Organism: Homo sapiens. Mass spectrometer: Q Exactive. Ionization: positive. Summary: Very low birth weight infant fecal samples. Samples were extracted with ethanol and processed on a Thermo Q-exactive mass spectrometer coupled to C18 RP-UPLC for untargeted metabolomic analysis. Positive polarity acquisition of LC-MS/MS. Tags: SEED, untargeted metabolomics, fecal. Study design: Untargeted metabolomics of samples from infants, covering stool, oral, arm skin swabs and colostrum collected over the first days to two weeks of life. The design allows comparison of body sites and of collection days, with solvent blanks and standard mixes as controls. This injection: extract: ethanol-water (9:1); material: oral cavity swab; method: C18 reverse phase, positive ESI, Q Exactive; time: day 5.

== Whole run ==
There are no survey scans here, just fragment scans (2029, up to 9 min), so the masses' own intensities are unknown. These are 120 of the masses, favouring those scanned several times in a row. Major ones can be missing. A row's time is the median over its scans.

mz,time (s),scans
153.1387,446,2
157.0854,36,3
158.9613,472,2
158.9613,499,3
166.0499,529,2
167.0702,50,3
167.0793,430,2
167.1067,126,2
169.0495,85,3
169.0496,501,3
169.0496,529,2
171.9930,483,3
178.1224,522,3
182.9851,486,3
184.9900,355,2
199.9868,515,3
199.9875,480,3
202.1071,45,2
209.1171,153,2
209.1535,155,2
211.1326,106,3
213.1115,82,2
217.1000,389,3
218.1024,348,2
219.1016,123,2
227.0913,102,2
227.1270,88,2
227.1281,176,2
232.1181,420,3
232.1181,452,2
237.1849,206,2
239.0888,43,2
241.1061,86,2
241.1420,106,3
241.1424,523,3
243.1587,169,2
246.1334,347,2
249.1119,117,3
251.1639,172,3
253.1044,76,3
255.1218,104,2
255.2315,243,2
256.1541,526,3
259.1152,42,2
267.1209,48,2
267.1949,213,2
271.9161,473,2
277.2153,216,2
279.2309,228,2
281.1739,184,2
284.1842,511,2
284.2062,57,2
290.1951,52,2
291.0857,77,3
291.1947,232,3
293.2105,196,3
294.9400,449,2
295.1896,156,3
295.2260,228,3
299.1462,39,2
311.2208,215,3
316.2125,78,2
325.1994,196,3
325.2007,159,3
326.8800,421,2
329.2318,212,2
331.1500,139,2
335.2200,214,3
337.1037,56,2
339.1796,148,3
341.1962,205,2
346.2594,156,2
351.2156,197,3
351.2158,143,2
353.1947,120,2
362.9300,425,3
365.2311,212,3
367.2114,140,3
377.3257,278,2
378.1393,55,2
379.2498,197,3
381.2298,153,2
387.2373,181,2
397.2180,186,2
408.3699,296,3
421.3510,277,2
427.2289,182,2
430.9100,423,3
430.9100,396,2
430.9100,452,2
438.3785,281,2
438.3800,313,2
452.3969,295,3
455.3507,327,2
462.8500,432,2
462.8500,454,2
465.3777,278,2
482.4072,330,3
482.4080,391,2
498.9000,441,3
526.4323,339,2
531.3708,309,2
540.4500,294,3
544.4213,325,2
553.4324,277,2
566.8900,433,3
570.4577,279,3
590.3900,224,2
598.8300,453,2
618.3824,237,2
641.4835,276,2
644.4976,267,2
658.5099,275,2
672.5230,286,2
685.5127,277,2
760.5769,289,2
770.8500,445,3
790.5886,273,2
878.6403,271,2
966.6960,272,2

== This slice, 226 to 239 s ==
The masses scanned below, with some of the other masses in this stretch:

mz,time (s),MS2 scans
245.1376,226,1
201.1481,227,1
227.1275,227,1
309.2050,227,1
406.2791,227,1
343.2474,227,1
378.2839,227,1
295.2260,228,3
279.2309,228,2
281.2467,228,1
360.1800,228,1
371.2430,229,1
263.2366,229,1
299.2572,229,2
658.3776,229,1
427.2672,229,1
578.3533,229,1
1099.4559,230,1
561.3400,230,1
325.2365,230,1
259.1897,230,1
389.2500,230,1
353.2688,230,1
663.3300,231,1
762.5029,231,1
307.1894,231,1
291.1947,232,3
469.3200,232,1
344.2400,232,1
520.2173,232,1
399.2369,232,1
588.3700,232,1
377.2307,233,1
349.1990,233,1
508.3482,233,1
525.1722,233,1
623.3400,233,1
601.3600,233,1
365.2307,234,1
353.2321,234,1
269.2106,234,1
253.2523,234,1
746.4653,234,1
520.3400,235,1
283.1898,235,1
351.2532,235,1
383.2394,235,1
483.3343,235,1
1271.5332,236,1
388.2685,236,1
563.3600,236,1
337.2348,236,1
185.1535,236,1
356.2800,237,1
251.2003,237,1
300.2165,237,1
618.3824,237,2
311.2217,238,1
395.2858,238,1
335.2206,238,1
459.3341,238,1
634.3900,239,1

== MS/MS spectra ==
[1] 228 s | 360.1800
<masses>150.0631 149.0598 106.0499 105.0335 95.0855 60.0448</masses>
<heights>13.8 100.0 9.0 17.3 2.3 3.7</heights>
Tentative composition C20H26NO5+. Estimated probability 0.53.
Peak formulas, by exact mass: 105.0335 C7H5O+; 106.0499 C3H8NO3+; 149.0598 C9H9O2+

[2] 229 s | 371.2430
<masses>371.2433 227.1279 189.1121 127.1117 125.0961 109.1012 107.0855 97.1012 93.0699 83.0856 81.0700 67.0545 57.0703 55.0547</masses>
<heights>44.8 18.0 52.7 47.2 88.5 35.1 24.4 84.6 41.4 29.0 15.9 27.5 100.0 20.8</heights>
Tentative composition C20H35O6+. Estimated probability 0.88.
Peak formulas, by exact mass: 55.0547 C4H7+; 57.0703 C4H9+; 67.0545 C5H7+; 81.0700 C6H9+; 83.0856 C6H11+; 93.0699 C7H9+; 97.1012 C7H13+; 107.0855 C8H11+; 109.1012 C8H13+; 127.1117 C8H15O+; 189.1121 C9H17O4+; 227.1279 C12H19O4+; 371.2433 C20H35O6+ precursor

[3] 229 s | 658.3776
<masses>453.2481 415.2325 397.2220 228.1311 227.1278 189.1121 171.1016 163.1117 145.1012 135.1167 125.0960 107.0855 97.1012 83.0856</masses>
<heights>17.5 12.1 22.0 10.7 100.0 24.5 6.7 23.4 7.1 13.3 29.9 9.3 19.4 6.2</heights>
C33H56NO12+; most likely C33H52O12 as [M+NH4]+. No structure assigned. This scan alone may not settle the call. Estimated probability 0.72.
Peak formulas, by exact mass: 83.0856 C6H11+; 97.1012 C7H13+; 107.0855 C8H11+; 135.1167 C10H15+; 145.1012 C11H13+; 163.1117 C11H15O+; 171.1016 C9H15O3+; 189.1121 C9H17O4+; 227.1278 C12H19O4+; 397.2220 C21H33O7+; 415.2325 C21H35O8+; 453.2481 C24H37O8+

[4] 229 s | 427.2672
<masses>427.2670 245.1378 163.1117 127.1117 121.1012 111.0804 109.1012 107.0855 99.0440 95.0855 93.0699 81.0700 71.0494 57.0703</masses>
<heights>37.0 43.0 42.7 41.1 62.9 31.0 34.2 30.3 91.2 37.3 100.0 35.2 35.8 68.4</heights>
Tentative composition C23H39O7+. Another ion of the same compound would help confirm this. Estimated probability 0.73.
Peak formulas, by exact mass: 57.0703 C4H9+; 71.0494 C4H7O+; 81.0700 C6H9+; 93.0699 C7H9+; 95.0855 C7H11+; 99.0440 C5H7O2+; 107.0855 C8H11+; 109.1012 C8H13+; 111.0804 C7H11O+; 127.1117 C8H15O+; 163.1117 C11H15O+; 245.1378 C12H21O5+; 427.2670 C23H39O7+ precursor

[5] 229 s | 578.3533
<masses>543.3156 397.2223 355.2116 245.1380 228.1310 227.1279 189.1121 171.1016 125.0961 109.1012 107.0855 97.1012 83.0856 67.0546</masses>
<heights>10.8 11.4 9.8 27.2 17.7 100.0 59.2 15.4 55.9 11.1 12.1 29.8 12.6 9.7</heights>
Tentative composition C28H52NO11+. Estimated probability 0.57.
Peak formulas, by exact mass: 67.0546 C5H7+; 83.0856 C6H11+; 97.1012 C7H13+; 107.0855 C8H11+; 109.1012 C8H13+; 171.1016 C9H15O3+; 189.1121 C9H17O4+; 227.1279 C12H19O4+; 245.1380 C12H21O5+; 355.2116 C19H31O6+; 543.3156 C28H47O10+ (H2O + NH3 lost)

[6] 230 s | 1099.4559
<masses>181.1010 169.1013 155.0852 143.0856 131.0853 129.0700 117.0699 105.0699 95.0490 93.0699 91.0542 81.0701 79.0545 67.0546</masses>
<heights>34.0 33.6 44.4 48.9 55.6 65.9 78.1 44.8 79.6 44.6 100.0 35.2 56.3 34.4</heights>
Low-mass fragments fit 169.1013 C13H13+, 155.0852 C12H11+, 143.0856 C11H11+, 131.0853 C10H11+, 129.0700 C10H9+, 117.0699 C9H9+, 105.0699 C8H9+, 93.0699 C7H9+, 91.0542 C7H7+, 81.0701 C6H9+, 79.0545 C6H7+, 67.0546 C5H7+. Often a marker: 91.0542 (benzyl or tropylium); isomers are possible.

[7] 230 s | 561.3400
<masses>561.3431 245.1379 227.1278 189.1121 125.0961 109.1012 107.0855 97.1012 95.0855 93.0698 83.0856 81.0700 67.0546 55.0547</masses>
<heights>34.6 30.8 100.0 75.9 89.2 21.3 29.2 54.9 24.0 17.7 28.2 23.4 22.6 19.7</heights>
Tentative composition C30H50NaO8+. Another ion of the same compound would help confirm this. Estimated probability 0.78.
Peak formulas, by exact mass: 55.0547 C4H7+; 67.0546 C5H7+; 81.0700 C6H9+; 83.0856 C6H11+; 93.0698 C7H9+; 95.0855 C7H11+; 97.1012 C7H13+; 107.0855 C8H11+; 109.1012 C8H13+; 189.1121 C9H17O4+; 227.1278 C12H19O4+; 245.1379 C12H21O5+; 561.3431 C30H50NaO8+ precursor

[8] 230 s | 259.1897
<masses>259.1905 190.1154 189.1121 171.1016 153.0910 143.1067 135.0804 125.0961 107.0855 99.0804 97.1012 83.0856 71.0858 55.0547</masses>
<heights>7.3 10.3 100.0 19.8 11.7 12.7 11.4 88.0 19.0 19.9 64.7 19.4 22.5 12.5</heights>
C14H27O4+; most likely C14H26O4 as [M+H]+. No structure assigned. Estimated probability 0.96. Class: Fatty Acyls.
Possible structures for C14H26O4 [M+H]+ (probability): 9-(3-methylbutoxy)-9-oxononanoic acid, CC(C)CCOC(=O)CCCCCCCC(=O)O 34%; 9-oxo-9-pentoxynonanoic acid, CCCCCOC(=O)CCCCCCCC(=O)O 14%; 8-hexanoyloxyoctanoic acid, CCCCCC(=O)OCCCCCCCC(=O)O (in silico) 4%; something else 48%
Peak formulas, by exact mass: 55.0547 C4H7+; 71.0858 C5H11+; 83.0856 C6H11+; 97.1012 C7H13+; 99.0804 C6H11O+; 107.0855 C8H11+; 143.1067 C8H15O2+; 171.1016 C9H15O3+ (C5H12O lost); 189.1121 C9H17O4+ (C5H10 lost); 259.1905 C14H27O4+ precursor

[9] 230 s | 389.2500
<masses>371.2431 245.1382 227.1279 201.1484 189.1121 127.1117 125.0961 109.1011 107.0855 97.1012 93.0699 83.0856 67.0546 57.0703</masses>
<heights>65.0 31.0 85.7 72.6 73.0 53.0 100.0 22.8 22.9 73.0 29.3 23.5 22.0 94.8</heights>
Tentative composition C20H37O7+.
Peak formulas, by exact mass: 57.0703 C4H9+; 67.0546 C5H7+; 83.0856 C6H11+; 93.0699 C7H9+; 97.1012 C7H13+; 107.0855 C8H11+; 109.1011 C8H13+; 127.1117 C8H15O+; 189.1121 C9H17O4+; 201.1484 C11H21O3+; 227.1279 C12H19O4+; 245.1382 C12H21O5+; 371.2431 C20H35O6+ (H2O lost)

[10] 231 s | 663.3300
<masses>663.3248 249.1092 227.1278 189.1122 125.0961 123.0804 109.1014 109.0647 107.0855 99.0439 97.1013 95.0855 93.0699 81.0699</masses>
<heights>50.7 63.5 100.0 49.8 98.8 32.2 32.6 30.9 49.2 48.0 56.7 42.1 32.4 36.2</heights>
Comes out with scan 3, and the two masses fit one molecule, C33H52O12, as [M+NH4]+ there and [M+Na]+ here. Without that clue: Low-mass fragments fit 109.1014 C8H13+, 107.0855 C8H11+, 97.1013 C7H13+, 95.0855 C7H11+, 93.0699 C7H9+, 81.0699 C6H9+.

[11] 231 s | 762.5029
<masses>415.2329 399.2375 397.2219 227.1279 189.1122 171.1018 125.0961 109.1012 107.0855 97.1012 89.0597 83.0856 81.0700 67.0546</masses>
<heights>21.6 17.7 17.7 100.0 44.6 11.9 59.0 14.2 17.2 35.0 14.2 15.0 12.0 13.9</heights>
Tentative composition C39H72NO13+. This scan alone may not settle the call. Estimated probability 0.65.
Peak formulas, by exact mass: 67.0546 C5H7+; 81.0700 C6H9+; 83.0856 C6H11+; 89.0597 C4H9O2+; 97.1012 C7H13+; 107.0855 C8H11+; 109.1012 C8H13+; 171.1018 C9H15O3+; 189.1122 C9H17O4+; 227.1279 C12H19O4+; 397.2219 C21H33O7+; 399.2375 C21H35O7+; 415.2329 C21H35O8+

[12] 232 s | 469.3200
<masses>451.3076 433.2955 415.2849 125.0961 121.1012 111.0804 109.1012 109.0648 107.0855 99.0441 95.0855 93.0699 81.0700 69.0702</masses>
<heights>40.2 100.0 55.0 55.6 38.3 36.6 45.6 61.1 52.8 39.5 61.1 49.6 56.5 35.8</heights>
Tentative composition C23H49O7S+. This scan alone may not settle the call. Estimated probability 0.73.
Possible structures for C23H48O7S [M+H]+ (probability): OCCOCCOCCOCCOCCOCCOCCCCCCCCCCCS 30%; CCCCCCCCCCC(S)OCCOCCOCCOCCOCCOCCO 3%; something else 67%
Peak formulas, by exact mass: 69.0702 C5H9+; 81.0700 C6H9+; 93.0699 C7H9+; 95.0855 C7H11+; 99.0441 C5H7O2+; 107.0855 C8H11+; 109.0648 C7H9O+; 109.1012 C8H13+; 111.0804 C7H11O+; 415.2849 C23H43O4S+ (3 H2O lost); 433.2955 C23H45O5S+ (2 H2O lost); 451.3076 C23H47O6S+ (H2O lost)

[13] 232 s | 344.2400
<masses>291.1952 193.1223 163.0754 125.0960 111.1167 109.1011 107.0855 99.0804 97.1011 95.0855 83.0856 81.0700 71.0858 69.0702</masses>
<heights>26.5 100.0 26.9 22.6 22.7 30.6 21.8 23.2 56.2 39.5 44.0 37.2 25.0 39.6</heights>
Tentative composition C18H34NO5+. Another ion of the same compound would help confirm this. Estimated probability 0.77.
Peak formulas, by exact mass: 69.0702 C5H9+; 71.0858 C5H11+; 81.0700 C6H9+; 83.0856 C6H11+; 95.0855 C7H11+; 97.1011 C7H13+; 99.0804 C6H11O+; 107.0855 C8H11+; 109.1011 C8H13+; 111.1167 C8H15+; 163.0754 C10H11O2+; 291.1952 C18H27O3+ (2 H2O + NH3 lost)

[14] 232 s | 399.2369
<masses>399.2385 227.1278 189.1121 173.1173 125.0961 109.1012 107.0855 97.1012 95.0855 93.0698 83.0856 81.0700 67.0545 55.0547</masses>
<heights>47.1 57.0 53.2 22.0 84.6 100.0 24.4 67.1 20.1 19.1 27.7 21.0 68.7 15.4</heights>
Tentative composition C21H35O7+. This scan alone may not settle the call. Estimated probability 0.72.
Peak formulas, by exact mass: 55.0547 C4H7+; 67.0545 C5H7+; 81.0700 C6H9+; 83.0856 C6H11+; 93.0698 C7H9+; 95.0855 C7H11+; 97.1012 C7H13+; 107.0855 C8H11+; 109.1012 C8H13+; 173.1173 C9H17O3+; 189.1121 C9H17O4+; 227.1278 C12H19O4+; 399.2385 C21H35O7+ precursor

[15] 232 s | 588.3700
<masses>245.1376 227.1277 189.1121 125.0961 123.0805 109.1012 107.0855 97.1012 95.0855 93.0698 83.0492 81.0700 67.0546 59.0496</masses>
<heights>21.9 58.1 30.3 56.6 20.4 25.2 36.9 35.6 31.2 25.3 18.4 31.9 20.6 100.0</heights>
C30H54NO10+; most likely C30H50O10 as [M+NH4]+. No structure assigned. Estimated probability 0.87.
Peak formulas, by exact mass: 59.0496 C3H7O+; 67.0546 C5H7+; 81.0700 C6H9+; 83.0492 C5H7O+; 93.0698 C7H9+; 95.0855 C7H11+; 97.1012 C7H13+; 107.0855 C8H11+; 109.1012 C8H13+; 189.1121 C9H17O4+; 227.1277 C12H19O4+; 245.1376 C12H21O5+

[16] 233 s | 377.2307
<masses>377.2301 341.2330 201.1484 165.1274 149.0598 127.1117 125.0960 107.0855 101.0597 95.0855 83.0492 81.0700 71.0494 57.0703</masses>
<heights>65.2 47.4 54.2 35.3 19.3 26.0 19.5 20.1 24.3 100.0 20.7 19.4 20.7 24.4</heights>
Tentative composition C20H34NaO5+. This scan alone may not settle the call. Estimated probability 0.65.
Peak formulas, by exact mass: 57.0703 C4H9+; 71.0494 C4H7O+; 81.0700 C6H9+; 83.0492 C5H7O+; 95.0855 C7H11+; 101.0597 C5H9O2+; 107.0855 C8H11+; 127.1117 C8H15O+; 149.0598 C9H9O2+; 165.1274 C11H17O+; 201.1484 C11H21O3+; 341.2330 C19H33O5+ (CHNa lost); 377.2301 C20H34NaO5+ precursor

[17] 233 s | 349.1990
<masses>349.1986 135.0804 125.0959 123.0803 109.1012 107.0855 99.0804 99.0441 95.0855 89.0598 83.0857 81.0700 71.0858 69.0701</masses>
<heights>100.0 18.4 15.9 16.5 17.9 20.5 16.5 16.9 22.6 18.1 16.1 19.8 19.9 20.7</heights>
Tentative composition C20H29O5+. Estimated probability 0.63.
Peak formulas, by exact mass: 69.0701 C5H9+; 71.0858 C5H11+; 81.0700 C6H9+; 83.0857 C6H11+; 95.0855 C7H11+; 99.0441 C5H7O2+; 99.0804 C6H11O+; 107.0855 C8H11+; 109.1012 C8H13+; 349.1986 C20H29O5+ precursor

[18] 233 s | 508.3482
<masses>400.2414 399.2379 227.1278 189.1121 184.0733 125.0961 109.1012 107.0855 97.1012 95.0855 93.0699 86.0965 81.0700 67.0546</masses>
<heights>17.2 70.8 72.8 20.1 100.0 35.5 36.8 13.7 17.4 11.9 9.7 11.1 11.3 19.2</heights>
Low-mass fragments fit 109.1012 C8H13+, 107.0855 C8H11+, 97.1012 C7H13+, 95.0855 C7H11+, 93.0699 C7H9+, 86.0965 C5H12N+, 81.0700 C6H9+, 67.0546 C5H7+.

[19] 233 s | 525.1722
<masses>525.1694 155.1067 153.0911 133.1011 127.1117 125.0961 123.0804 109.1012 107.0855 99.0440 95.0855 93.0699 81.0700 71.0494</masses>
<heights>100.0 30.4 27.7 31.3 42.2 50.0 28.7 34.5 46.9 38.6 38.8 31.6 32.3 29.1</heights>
C26H30NaO10+; most likely C26H30O10 as [M+Na]+. No structure assigned. Another ion of the same compound would help confirm this. Estimated probability 0.73.
Peak formulas, by exact mass: 71.0494 C4H7O+; 81.0700 C6H9+; 93.0699 C7H9+; 95.0855 C7H11+; 99.0440 C5H7O2+; 107.0855 C8H11+; 109.1012 C8H13+; 127.1117 C8H15O+; 133.1011 C10H13+; 153.0911 C9H13O2+; 155.1067 C9H15O2+; 525.1694 C26H30NaO10+ precursor

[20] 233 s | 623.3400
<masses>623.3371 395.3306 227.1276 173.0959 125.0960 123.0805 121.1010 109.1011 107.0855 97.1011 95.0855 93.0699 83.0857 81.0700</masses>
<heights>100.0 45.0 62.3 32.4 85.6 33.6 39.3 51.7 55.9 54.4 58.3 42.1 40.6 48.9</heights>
Comes out with scan 3, and together they fit one molecule, C33H52O12, as [M+NH4]+ there and [M+H-H2O]+ here. From this scan alone: C31H52NaO11+; most likely C31H52O11 as [M+Na]+. No structure assigned. This scan alone may not settle the call. Estimated probability 0.76.
Peak formulas, by exact mass: 81.0700 C6H9+; 83.0857 C6H11+; 93.0699 C7H9+; 95.0855 C7H11+; 97.1011 C7H13+; 107.0855 C8H11+; 109.1011 C8H13+; 173.0959 C12H13O+; 227.1276 C12H19O4+; 623.3371 C31H52NaO11+ precursor

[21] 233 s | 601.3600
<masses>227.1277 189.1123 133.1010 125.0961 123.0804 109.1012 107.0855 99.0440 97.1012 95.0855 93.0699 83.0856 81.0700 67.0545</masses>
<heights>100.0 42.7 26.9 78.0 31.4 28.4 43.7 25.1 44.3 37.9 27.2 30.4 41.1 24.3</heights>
Candidate ion formulas, none certain: C31H53O11+ 0.13. Low-mass fragments fit 133.1010 C10H13+, 109.1012 C8H13+, 107.0855 C8H11+, 97.1012 C7H13+, 95.0855 C7H11+, 93.0699 C7H9+, 83.0856 C6H11+, 81.0700 C6H9+, 67.0545 C5H7+.

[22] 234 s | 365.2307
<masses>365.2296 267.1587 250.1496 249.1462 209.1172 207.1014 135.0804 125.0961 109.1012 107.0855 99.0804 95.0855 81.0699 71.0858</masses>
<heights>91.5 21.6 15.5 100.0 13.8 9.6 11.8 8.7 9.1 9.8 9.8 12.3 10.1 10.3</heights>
Tentative composition C21H33O5+. This scan alone may not settle the call.

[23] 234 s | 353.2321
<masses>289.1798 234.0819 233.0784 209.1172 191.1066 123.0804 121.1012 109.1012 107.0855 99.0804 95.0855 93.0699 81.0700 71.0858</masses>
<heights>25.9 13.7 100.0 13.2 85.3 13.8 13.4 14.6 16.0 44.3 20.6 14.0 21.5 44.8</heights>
C20H33O5+; most likely C20H32O5 as [M+H]+. No structure assigned. Estimated probability 0.72.
Peak formulas, by exact mass: 71.0858 C5H11+; 81.0700 C6H9+; 93.0699 C7H9+; 95.0855 C7H11+; 99.0804 C6H11O+; 107.0855 C8H11+; 109.1012 C8H13+; 191.1066 C12H15O2+; 209.1172 C12H17O3+; 289.1798 C18H25O3+

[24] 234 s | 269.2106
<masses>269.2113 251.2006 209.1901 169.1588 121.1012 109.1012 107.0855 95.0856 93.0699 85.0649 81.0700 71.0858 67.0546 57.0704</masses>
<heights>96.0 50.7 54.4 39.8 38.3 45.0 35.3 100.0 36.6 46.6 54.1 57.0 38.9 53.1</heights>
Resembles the [M+H-H2O]+ spectrum of 8-hydroxy-8-(3-octyloxiran-2-yl)octanoic acid (CCCCCCCCC1OC1C(O)CCCCCCC(=O)O, m/z 297.2424); the precursor differs by -C2H4. That gives C16H29O3+. Treat the relationship as a lead only.
Peak formulas, by exact mass: 57.0704 C4H9+; 67.0546 C5H7+; 71.0858 C5H11+; 81.0700 C6H9+; 85.0649 C5H9O+; 93.0699 C7H9+; 95.0856 C7H11+; 107.0855 C8H11+; 109.1012 C8H13+; 251.2006 C16H27O2+ (H2O lost); 269.2113 C16H29O3+ precursor

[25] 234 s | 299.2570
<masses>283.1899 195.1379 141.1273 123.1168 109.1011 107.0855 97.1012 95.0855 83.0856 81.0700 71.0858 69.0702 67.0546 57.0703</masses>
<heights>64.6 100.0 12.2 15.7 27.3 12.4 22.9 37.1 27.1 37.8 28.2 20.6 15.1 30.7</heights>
C18H35O3+; most likely C18H34O3 as [M+H]+. No structure assigned. Estimated probability 0.79.
Peak formulas, by exact mass: 57.0703 C4H9+; 67.0546 C5H7+; 69.0702 C5H9+; 71.0858 C5H11+; 81.0700 C6H9+; 83.0856 C6H11+; 95.0855 C7H11+; 97.1012 C7H13+; 107.0855 C8H11+; 109.1011 C8H13+; 123.1168 C9H15+; 141.1273 C9H17O+

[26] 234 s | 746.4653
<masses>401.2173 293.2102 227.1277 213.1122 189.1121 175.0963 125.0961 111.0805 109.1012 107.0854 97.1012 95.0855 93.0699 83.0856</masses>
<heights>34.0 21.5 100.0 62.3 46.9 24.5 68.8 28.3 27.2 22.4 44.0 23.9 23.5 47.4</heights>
Candidate ion formulas, none certain: C38H68NO13+ 0.11. Low-mass fragments fit 109.1012 C8H13+, 107.0854 C8H11+, 97.1012 C7H13+, 95.0855 C7H11+, 93.0699 C7H9+, 83.0856 C6H11+.

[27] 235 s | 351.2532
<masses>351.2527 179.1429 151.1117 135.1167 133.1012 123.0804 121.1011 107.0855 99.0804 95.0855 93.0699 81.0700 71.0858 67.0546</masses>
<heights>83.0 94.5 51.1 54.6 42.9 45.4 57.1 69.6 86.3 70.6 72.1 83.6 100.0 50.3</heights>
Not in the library, but it fragments like FA 18:3;O offset by +56.0262 = +C3H4O. Likely C21H34O4, observed as [M+H]+. The link is tentative.
Peak formulas, by exact mass: 67.0546 C5H7+; 71.0858 C5H11+; 81.0700 C6H9+; 93.0699 C7H9+; 95.0855 C7H11+; 99.0804 C6H11O+; 107.0855 C8H11+; 133.1012 C10H13+; 135.1167 C10H15+; 151.1117 C10H15O+; 179.1429 C12H19O+; 351.2527 C21H35O4+ precursor

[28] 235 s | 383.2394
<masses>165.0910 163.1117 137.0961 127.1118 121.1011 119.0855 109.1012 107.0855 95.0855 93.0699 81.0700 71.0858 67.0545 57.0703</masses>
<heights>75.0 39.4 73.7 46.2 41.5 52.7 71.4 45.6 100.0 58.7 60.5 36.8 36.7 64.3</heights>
Tentative composition C21H35O6+. Estimated probability 0.63.
Peak formulas, by exact mass: 57.0703 C4H9+; 67.0545 C5H7+; 71.0858 C5H11+; 81.0700 C6H9+; 93.0699 C7H9+; 95.0855 C7H11+; 107.0855 C8H11+; 109.1012 C8H13+; 119.0855 C9H11+; 127.1118 C8H15O+; 137.0961 C9H13O+; 163.1117 C11H15O+; 165.0910 C10H13O2+

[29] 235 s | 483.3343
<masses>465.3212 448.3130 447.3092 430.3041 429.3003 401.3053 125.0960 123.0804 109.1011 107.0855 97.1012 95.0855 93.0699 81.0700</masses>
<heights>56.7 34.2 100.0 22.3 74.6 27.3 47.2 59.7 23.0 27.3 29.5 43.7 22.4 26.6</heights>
Tentative composition C27H47O7+. This scan alone may not settle the call. Estimated probability 0.82.
Peak formulas, by exact mass: 81.0700 C6H9+; 93.0699 C7H9+; 95.0855 C7H11+; 97.1012 C7H13+; 107.0855 C8H11+; 109.1011 C8H13+; 401.3053 C26H41O3+; 429.3003 C27H41O4+ (3 H2O lost); 447.3092 C27H43O5+ (2 H2O lost); 465.3212 C27H45O6+ (H2O lost)

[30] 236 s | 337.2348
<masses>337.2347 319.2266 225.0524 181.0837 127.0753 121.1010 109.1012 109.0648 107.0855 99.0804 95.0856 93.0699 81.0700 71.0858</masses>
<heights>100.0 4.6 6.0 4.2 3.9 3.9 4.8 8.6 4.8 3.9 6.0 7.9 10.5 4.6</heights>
C20H33O4+; most likely C20H32O4 as [M+H]+. No structure assigned. This scan alone may not settle the call. Estimated probability 0.79.
Peak formulas, by exact mass: 71.0858 C5H11+; 81.0700 C6H9+; 93.0699 C7H9+; 95.0856 C7H11+; 99.0804 C6H11O+; 107.0855 C8H11+; 109.0648 C7H9O+; 109.1012 C8H13+; 127.0753 C7H11O2+; 319.2266 C20H31O3+ (H2O lost); 337.2347 C20H33O4+ precursor

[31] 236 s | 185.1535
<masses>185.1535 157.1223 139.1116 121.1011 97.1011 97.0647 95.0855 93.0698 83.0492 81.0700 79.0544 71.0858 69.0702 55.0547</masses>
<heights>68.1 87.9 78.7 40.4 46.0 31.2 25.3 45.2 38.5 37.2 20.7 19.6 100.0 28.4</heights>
Ion formula C11H21O2+; adduct and structure open. Estimated probability 0.99.
Peak formulas, by exact mass: 55.0547 C4H7+; 69.0702 C5H9+; 71.0858 C5H11+; 79.0544 C6H7+; 81.0700 C6H9+; 83.0492 C5H7O+; 93.0698 C7H9+; 95.0855 C7H11+ (C4H10O2 lost); 97.0647 C6H9O+ (C5H12O lost); 97.1011 C7H13+ (C4H8O2 lost); 139.1116 C9H15O+ (C2H6O lost); 157.1223 C9H17O2+ (C2H4 lost); 185.1535 C11H21O2+ precursor

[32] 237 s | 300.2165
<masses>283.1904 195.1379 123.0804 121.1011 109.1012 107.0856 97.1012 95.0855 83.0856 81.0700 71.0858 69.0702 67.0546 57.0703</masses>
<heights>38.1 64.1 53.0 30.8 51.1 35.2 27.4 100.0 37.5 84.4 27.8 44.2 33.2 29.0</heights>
Tentative composition C16H30NO4+. Estimated probability 0.76.
Peak formulas, by exact mass: 57.0703 C4H9+; 67.0546 C5H7+; 69.0702 C5H9+; 71.0858 C5H11+; 81.0700 C6H9+; 83.0856 C6H11+; 95.0855 C7H11+; 97.1012 C7H13+; 107.0856 C8H11+; 109.1012 C8H13+; 195.1379 C12H19O2+; 283.1904 C16H27O4+ (NH3 lost)

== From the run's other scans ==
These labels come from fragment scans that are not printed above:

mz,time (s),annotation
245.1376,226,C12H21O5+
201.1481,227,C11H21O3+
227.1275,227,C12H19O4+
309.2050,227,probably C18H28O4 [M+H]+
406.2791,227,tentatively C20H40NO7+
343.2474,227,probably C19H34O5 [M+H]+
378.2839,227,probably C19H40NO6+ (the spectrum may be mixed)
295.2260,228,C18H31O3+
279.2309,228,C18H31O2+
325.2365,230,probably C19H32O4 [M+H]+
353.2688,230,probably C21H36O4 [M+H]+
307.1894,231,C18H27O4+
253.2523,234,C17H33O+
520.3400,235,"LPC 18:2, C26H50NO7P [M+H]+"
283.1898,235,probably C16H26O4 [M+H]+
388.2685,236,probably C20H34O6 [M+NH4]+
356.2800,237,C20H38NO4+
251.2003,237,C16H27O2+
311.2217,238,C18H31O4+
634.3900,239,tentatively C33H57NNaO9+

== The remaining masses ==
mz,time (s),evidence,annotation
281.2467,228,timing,probably [M+H-H2O]+ of the molecule that gives 299.2572 (C18H34O3)
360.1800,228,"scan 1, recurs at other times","tentatively C20H26NO5+ (perhaps background, or a peak's tail)"
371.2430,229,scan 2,tentatively C20H35O6+
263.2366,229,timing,probably [M+H-2H2O]+ of the molecule that gives 299.2572 (C18H34O3)
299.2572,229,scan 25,probably C18H34O3 [M+H]+
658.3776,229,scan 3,probably C33H52O12 [M+NH4]+
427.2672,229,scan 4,tentatively C23H39O7+
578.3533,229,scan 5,tentatively C28H52NO11+
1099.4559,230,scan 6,not assigned
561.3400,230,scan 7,tentatively C30H50NaO8+
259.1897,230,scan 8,probably C14H26O4 [M+H]+
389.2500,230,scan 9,tentatively C20H37O7+
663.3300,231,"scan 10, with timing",probably [M+Na]+ of the molecule that gives 658.3776 (C33H52O12)
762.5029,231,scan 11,tentatively C39H72NO13+
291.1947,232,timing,probably [M+H-H2O]+ of the molecule that gives 309.2050 (C18H28O4)
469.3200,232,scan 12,tentatively C23H49O7S+
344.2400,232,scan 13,tentatively C18H34NO5+
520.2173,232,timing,probably [M+NH4]+ of the molecule that gives 525.1722 (C26H30O10)
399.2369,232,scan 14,tentatively C21H35O7+
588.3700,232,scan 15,probably C30H50O10 [M+NH4]+
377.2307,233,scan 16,tentatively C20H34NaO5+
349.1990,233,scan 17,tentatively C20H29O5+
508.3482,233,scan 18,not assigned
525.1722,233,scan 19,probably C26H30O10 [M+Na]+
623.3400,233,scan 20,probably C31H52O11 [M+Na]+
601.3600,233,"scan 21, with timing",probably [M+H]+ of the molecule that gives 623.3400 (C31H52O11)
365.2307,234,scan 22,tentatively C21H33O5+
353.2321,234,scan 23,probably C20H32O5 [M+H]+
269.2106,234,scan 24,C16H29O3+
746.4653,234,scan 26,not assigned
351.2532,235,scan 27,probably C21H34O4 [M+H]+
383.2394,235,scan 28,tentatively C21H35O6+
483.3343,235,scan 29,tentatively C27H47O7+
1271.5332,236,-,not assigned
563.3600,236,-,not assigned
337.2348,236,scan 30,probably C20H32O4 [M+H]+
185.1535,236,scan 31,C11H21O2+
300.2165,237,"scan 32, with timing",probably [M+NH4]+ of the molecule that gives 283.1898 (C16H26O4)
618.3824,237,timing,probably [M+NH4]+ of the molecule that gives 623.3400 (C31H52O11)
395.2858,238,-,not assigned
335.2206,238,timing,probably [M+H-H2O]+ of the molecule that gives 353.2321 (C20H32O5)
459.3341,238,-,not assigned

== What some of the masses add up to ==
- At 227 s, 2 masses probably come from one molecule, C18H28O4: 309.2050 [M+H]+ and 291.1947 [M+H-H2O]+.
- At 229 s, 3 masses probably come from one molecule, C18H34O3: 299.2572 [M+H]+, 281.2467 [M+H-H2O]+ and 263.2366 [M+H-2H2O]+.
- At 229 s, 2 masses probably come from one molecule, C33H52O12: 658.3776 [M+NH4]+ and 663.3300 [M+Na]+.
- At 233 s, 2 masses probably come from one molecule, C26H30O10: 525.1722 [M+Na]+ and 520.2173 [M+NH4]+.
- At 233 s, 3 masses probably come from one molecule, C31H52O11: 623.3400 [M+Na]+, 601.3600 [M+H]+ and 618.3824 [M+NH4]+.
- At 234 s, 2 masses probably come from one molecule, C20H32O5: 353.2321 [M+H]+ and 335.2206 [M+H-H2O]+.
- At 235 s, 2 masses probably come from one molecule, C16H26O4: 283.1898 [M+H]+ and 300.2165 [M+NH4]+.